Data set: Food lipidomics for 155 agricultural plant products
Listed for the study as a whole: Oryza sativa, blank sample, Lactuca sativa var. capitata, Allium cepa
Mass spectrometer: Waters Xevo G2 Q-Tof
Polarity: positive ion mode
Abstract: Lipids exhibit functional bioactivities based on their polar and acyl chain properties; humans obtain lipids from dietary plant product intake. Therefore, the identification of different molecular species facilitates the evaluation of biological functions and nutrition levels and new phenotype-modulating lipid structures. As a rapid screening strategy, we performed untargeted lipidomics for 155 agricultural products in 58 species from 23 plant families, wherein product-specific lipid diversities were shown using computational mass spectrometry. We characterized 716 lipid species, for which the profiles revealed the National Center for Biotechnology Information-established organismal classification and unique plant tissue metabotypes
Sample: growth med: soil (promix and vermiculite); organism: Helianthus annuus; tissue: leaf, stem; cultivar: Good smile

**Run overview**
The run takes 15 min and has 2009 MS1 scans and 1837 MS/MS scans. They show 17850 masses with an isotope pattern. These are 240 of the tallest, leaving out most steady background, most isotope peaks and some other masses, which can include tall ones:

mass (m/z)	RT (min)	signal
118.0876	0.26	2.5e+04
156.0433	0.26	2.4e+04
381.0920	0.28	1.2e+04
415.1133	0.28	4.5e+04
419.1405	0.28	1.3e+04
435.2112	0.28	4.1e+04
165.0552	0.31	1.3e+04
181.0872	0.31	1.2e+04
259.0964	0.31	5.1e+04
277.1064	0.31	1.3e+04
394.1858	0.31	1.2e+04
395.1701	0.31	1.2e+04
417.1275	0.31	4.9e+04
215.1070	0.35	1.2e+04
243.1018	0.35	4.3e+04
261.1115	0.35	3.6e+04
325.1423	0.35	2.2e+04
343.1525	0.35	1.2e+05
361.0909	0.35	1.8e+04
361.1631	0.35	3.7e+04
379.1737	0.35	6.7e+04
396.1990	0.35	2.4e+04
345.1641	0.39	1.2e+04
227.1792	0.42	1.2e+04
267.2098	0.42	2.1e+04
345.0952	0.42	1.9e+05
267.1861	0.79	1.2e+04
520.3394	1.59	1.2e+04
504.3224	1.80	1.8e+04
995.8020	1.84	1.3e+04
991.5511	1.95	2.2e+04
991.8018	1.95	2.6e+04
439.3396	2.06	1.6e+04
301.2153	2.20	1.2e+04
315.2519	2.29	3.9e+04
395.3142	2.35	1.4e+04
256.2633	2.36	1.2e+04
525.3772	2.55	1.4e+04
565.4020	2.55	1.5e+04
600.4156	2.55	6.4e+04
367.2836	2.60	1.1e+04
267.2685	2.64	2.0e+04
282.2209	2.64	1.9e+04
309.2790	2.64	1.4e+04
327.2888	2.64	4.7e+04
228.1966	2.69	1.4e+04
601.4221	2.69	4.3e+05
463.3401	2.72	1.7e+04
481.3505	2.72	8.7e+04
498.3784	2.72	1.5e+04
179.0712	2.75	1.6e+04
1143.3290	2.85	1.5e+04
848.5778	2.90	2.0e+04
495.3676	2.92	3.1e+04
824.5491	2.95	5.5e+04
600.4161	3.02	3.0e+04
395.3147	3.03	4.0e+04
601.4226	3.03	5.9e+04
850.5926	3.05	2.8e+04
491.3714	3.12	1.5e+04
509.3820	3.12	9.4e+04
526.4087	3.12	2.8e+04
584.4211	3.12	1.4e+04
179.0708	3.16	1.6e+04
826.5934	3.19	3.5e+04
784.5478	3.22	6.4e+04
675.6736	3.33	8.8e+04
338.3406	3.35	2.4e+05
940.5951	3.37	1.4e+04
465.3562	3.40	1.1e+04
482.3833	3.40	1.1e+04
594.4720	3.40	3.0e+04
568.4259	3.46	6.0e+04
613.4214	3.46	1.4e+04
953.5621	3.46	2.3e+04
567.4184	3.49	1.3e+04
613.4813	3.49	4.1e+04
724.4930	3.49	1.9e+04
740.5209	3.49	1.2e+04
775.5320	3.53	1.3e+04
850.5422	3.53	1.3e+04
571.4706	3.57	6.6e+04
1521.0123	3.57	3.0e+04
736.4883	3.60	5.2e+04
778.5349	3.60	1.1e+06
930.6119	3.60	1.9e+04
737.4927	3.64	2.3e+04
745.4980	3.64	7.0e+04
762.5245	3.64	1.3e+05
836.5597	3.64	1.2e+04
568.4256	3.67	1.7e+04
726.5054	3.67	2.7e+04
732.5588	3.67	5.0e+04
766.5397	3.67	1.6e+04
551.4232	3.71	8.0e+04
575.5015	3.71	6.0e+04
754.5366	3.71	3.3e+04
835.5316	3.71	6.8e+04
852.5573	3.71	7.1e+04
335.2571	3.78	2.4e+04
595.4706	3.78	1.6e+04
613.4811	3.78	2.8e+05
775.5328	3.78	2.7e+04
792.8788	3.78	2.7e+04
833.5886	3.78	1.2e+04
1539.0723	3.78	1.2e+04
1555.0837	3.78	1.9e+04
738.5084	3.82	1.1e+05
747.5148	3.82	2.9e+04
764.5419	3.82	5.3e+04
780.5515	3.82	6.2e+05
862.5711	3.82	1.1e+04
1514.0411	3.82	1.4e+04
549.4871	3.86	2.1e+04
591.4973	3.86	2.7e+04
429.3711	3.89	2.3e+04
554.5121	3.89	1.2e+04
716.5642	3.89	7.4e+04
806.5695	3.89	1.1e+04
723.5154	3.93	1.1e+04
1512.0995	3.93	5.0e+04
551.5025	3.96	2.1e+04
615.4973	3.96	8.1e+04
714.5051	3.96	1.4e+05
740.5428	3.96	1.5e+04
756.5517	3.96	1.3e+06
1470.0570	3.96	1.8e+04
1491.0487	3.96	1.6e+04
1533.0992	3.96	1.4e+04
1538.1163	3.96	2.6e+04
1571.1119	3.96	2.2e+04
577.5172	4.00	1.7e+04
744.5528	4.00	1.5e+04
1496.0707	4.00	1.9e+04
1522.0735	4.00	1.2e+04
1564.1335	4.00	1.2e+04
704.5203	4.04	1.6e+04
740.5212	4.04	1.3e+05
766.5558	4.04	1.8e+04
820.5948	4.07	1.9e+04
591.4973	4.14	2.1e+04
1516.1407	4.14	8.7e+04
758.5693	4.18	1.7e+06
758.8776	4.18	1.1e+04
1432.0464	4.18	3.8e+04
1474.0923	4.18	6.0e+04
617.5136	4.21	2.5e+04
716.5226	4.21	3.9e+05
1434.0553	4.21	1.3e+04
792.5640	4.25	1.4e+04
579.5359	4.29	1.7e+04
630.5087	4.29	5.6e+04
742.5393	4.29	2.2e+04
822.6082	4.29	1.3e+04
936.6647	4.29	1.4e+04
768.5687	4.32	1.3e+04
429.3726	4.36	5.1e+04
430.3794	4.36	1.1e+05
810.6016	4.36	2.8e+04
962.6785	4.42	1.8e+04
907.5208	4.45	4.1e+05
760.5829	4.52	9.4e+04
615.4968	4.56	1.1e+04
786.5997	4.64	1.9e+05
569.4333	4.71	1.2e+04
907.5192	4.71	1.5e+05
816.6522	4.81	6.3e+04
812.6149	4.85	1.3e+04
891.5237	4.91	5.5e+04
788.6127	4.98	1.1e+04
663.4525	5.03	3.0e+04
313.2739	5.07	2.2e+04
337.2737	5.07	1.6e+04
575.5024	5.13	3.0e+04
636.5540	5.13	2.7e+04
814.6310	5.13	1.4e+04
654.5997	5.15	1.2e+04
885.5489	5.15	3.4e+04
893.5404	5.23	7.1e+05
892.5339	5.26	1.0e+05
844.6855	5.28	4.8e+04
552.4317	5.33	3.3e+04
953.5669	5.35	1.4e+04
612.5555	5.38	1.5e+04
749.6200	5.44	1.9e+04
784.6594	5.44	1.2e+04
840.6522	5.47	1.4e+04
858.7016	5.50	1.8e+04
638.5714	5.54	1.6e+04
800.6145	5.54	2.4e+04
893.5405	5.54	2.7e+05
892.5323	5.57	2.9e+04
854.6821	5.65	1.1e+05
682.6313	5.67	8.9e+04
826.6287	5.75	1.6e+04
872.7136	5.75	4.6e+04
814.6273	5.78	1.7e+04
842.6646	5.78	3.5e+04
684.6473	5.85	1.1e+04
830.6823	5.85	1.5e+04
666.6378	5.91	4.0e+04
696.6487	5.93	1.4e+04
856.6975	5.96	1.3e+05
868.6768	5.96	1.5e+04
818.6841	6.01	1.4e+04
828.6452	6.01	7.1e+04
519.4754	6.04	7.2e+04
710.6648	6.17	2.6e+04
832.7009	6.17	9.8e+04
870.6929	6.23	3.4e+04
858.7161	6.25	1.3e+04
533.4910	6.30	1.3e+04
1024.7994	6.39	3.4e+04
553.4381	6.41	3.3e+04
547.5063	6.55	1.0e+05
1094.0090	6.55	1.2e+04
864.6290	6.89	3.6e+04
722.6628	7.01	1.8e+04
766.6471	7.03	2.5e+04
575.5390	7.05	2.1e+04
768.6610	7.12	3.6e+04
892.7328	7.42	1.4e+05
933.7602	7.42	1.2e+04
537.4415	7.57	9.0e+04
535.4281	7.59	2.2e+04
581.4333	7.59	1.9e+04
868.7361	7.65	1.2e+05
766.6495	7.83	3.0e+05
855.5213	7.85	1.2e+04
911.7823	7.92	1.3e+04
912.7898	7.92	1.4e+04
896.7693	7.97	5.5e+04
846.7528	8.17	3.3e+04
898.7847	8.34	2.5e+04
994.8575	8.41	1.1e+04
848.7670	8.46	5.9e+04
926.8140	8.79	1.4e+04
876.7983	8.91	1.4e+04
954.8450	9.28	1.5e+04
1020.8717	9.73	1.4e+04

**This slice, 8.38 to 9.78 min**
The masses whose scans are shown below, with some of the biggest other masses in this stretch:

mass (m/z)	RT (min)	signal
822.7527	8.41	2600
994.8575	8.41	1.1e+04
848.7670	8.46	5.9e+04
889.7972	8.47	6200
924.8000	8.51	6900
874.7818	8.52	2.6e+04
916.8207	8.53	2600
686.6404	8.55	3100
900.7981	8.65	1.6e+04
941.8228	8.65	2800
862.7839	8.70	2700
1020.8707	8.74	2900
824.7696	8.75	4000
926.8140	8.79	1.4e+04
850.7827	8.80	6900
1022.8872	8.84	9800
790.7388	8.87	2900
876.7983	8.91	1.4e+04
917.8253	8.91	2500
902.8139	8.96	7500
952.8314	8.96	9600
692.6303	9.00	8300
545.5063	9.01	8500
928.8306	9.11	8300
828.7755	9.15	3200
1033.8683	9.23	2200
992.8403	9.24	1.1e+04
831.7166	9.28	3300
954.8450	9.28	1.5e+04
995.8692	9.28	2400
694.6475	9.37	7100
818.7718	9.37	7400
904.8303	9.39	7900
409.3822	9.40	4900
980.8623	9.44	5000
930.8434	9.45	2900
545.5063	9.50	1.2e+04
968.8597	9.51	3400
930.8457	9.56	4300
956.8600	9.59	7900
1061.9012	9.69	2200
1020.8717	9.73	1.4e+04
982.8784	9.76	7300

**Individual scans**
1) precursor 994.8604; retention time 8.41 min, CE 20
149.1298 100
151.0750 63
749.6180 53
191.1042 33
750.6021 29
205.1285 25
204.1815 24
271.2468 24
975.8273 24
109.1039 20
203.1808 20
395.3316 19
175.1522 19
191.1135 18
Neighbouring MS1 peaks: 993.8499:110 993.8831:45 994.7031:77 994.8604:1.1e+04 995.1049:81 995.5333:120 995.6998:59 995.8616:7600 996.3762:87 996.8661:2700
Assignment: No confident formula. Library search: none.

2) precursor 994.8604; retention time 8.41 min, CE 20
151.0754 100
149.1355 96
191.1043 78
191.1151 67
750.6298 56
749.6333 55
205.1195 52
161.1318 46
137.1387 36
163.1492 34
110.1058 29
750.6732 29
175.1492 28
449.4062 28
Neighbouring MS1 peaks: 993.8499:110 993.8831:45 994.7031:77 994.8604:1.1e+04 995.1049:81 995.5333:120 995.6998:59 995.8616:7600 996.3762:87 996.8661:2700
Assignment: Fragments with one fitting formula: 163.1492 C12H19+. No confident formula. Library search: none.

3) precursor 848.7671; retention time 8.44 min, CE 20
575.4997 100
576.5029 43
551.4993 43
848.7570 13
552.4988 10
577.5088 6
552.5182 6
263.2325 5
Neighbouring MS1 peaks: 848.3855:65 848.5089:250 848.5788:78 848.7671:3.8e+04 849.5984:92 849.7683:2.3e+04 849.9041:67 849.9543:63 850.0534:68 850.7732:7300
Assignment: Composition C53H102NO6+; not identified further. A better scan would help confirm this. Estimated probability 0.97.
Annotated peaks:
552.4988 = C34H66NO4+
575.4997 = C37H67O4+

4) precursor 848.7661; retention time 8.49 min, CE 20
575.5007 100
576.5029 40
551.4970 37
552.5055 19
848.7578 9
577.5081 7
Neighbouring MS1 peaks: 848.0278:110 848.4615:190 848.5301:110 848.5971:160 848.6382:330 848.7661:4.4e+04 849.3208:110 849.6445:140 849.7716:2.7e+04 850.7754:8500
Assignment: Composition C53H102NO6+; not identified further. Estimated probability 0.98. Class: Glycerolipids. A better scan would help confirm this.
Annotated peaks:
575.5007 = C37H67O4+

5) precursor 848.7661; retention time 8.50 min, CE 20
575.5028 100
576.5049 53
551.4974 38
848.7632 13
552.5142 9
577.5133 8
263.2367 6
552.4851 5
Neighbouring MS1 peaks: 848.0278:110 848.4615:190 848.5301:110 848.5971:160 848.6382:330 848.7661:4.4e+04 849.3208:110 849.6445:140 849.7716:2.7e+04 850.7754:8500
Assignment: Likely formula C53H98O6 ([M+NH4]+, ion C53H102NO6+). Estimated probability 0.91. Class: Glycerolipids. A better scan would help confirm this.
Annotated peaks:
263.2367 = C18H31O+
575.5028 = C37H67O4+
848.7632 = precursor

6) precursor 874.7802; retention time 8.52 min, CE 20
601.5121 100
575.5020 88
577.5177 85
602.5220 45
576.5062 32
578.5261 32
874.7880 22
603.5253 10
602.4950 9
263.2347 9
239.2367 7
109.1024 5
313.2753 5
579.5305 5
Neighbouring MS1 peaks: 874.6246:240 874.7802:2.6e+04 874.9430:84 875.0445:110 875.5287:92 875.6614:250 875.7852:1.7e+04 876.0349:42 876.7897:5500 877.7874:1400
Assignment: Composition C55H104NO6+; not identified further. Estimated probability 0.99. Class: Glycerolipids.
Annotated peaks:
239.2367 = C16H31O+
313.2753 = C19H37O3+
575.5020 = C37H67O4+
577.5177 = C37H69O4+
874.7880 = precursor

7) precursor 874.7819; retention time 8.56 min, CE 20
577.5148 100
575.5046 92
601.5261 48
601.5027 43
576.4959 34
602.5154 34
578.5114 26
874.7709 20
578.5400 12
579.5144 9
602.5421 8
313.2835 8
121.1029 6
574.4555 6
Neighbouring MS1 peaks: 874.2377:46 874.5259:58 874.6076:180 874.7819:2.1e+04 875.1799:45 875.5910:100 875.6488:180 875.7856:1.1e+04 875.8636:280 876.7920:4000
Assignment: Composition C55H104NO6+; not identified further. Estimated probability 1.00. Class: Glycerolipids.
Annotated peaks:
575.5046 = C37H67O4+
576.4959 = C36H66NO4+
578.5114 = C36H68NO4+
601.5027 = C38H67NO4+•
602.5154 = C38H68NO4+

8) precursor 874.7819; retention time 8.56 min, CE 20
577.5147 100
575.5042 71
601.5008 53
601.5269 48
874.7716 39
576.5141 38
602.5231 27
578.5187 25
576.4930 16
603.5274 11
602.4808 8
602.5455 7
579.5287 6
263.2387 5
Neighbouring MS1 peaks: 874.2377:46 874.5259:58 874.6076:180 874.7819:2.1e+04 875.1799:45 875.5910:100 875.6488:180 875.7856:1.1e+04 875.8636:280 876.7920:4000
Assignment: Composition C55H104NO6+; not identified further. A better scan would help confirm this.

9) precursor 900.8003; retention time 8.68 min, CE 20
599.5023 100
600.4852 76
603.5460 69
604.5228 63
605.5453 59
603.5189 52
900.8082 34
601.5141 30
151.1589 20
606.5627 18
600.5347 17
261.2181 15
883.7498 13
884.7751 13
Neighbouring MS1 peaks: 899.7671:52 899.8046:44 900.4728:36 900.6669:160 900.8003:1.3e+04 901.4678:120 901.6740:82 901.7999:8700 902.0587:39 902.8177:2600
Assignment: Composition C57H106NO6+; not identified further.

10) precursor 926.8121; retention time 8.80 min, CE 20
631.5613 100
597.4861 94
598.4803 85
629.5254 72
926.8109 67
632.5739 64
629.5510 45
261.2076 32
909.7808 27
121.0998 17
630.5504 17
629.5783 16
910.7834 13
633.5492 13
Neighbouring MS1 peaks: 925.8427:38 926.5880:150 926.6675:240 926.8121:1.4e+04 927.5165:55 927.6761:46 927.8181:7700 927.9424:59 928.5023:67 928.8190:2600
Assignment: Composition C59H108NO6+; not identified further. Estimated probability 0.99. Class: Glycerolipids.
Annotated peaks:
261.2076 = C14H29O4+
597.4861 = C39H65O4+
598.4803 = C38H64NO4+
629.5510 = C41H73O4+
629.5783 = C41H75NO3+•
632.5739 = C41H76O4+•
633.5492 = C40H73O5+
926.8109 = precursor

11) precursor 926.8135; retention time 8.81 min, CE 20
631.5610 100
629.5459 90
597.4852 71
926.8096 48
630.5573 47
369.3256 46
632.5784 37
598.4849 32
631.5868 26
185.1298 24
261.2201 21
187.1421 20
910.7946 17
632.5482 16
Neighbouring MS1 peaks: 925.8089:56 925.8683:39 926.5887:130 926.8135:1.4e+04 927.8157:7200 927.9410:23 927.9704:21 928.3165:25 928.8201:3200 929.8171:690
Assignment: Composition C59H108NO6+; not identified further. Estimated probability 0.97.
Annotated peaks:
261.2201 = C18H29O+
597.4852 = C39H65O4+
598.4849 = C38H64NO4+
629.5459 = C41H73O4+
630.5573 = C41H74O4+•
631.5868 = C38H79O6+
632.5784 = C37H78NO6+
910.7946 = C59H106O6+•
926.8096 = precursor

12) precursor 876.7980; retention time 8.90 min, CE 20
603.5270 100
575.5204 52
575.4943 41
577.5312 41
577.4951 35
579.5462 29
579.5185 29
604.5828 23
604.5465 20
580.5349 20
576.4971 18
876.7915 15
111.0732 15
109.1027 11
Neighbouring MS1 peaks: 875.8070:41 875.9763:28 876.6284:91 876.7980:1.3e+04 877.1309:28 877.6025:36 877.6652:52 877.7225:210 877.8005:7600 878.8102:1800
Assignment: Tentative composition C55H106NO6+.

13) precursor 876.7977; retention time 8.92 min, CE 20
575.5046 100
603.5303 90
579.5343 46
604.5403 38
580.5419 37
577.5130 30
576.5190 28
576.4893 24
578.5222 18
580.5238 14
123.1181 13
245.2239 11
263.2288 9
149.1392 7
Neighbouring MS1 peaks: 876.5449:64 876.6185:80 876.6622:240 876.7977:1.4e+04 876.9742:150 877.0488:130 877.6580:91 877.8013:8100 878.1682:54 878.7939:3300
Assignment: Composition C55H106NO6+; not identified further. Estimated probability 0.97. Class: Glycerolipids. A better scan would help confirm this.
Annotated peaks:
575.5046 = C37H67O4+
576.5190 = C33H70NO6+
579.5343 = C37H71O4+
604.5403 = C39H72O4+•

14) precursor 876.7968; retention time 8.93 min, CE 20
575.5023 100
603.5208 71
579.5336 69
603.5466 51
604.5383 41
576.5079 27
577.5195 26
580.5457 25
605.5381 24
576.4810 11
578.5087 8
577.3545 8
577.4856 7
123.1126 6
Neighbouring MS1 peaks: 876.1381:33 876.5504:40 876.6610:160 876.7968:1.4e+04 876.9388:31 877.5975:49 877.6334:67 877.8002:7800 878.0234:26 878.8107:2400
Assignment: Composition C55H106NO6+; not identified further. Estimated probability 0.97. Class: Glycerolipids. A better scan would help confirm this.
Annotated peaks:
575.5023 = C37H67O4+
577.4856 = C36H65O5+
577.5195 = C37H69O4+
579.5336 = C37H71O4+
603.5208 = C38H69NO4+•
604.5383 = C39H72O4+•
605.5381 = C38H71NO4+•

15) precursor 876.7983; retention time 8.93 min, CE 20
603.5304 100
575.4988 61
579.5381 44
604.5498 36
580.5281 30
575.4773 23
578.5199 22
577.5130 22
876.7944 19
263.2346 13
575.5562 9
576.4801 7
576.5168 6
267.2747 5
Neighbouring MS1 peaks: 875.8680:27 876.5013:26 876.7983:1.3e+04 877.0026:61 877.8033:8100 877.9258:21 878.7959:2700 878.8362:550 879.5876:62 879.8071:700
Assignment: Composition C55H106NO6+; not identified further. Estimated probability 0.97. Class: Glycerolipids. A better scan would help confirm this.
Annotated peaks:
576.5168 = C33H70NO6+
579.5381 = C37H71O4+
580.5281 = C36H70NO4+
603.5304 = C39H71O4+
604.5498 = C35H74NO6+
876.7944 = precursor

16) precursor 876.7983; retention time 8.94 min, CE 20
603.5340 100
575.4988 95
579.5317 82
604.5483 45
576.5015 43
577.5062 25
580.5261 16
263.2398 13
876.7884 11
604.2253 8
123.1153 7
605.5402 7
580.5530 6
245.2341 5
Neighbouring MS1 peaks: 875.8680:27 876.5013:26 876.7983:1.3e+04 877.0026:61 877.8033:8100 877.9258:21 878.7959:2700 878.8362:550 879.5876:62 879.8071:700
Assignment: Composition C55H106NO6+; not identified further. Estimated probability 0.97. Class: Glycerolipids. A better scan would help confirm this.
Annotated peaks:
579.5317 = C37H71O4+
580.5261 = C36H70NO4+
603.5340 = C39H71O4+
604.5483 = C35H74NO6+

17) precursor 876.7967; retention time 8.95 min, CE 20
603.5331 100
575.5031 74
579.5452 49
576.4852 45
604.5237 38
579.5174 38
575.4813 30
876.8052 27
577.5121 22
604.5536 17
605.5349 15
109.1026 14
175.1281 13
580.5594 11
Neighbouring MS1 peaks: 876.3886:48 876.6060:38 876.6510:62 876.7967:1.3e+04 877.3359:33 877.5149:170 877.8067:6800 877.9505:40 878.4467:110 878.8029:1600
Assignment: Composition C55H106NO6+; not identified further. A better scan would help confirm this.

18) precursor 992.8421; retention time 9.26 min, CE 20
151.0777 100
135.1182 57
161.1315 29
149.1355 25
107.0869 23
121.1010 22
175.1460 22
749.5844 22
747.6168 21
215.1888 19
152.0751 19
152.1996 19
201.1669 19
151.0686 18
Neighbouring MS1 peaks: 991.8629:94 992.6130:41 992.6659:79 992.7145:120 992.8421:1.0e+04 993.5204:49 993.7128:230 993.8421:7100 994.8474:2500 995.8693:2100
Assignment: Fragments with one fitting formula: 121.1010 C9H13+. No confident formula. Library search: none.

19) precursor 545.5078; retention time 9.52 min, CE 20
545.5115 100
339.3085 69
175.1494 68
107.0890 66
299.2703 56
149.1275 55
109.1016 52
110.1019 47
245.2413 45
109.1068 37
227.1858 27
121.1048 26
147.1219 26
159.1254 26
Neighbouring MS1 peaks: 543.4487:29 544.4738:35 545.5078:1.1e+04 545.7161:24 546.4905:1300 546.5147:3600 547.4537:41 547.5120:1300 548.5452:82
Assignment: Fragments with one fitting formula: 149.1275 C6H17N2O2+, 109.1016 C8H13+. No confident formula. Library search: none.

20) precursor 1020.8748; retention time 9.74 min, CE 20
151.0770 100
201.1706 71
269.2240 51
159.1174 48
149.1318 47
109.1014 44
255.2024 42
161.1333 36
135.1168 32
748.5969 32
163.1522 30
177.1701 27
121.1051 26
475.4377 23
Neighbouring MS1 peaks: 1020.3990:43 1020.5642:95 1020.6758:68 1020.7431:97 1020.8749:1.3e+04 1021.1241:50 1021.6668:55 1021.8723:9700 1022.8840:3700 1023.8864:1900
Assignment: Fragments with one fitting formula: 161.1333 C12H17+, 159.1174 C12H15+, 135.1168 C10H15+, 109.1014 C8H13+. No confident formula. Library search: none.

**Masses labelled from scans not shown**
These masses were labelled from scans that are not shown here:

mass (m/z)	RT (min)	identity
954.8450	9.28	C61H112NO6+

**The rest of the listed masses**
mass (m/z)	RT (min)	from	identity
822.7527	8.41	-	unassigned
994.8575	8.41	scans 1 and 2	unassigned
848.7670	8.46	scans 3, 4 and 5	probably C53H98O6 [M+NH4]+
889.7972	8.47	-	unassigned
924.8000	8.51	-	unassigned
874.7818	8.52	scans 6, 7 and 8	C55H104NO6+
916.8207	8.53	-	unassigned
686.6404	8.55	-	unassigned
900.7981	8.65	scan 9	probably C57H106NO6+
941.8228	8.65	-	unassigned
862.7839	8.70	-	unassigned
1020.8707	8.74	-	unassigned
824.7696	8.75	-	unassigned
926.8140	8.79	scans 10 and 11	C59H108NO6+
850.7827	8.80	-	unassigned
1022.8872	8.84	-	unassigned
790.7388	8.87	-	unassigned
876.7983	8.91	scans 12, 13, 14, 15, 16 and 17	tentatively C55H106NO6+
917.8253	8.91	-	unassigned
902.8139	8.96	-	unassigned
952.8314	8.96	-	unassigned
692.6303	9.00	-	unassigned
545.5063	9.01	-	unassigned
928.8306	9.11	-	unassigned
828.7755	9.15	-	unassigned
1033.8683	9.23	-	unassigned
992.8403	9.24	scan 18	unassigned
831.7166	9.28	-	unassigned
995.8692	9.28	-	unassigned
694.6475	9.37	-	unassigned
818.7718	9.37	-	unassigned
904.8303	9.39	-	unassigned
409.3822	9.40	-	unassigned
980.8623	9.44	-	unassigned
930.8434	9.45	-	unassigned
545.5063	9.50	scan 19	unassigned
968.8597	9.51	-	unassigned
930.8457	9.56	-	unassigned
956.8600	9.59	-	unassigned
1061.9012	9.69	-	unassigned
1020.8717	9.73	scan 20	unassigned
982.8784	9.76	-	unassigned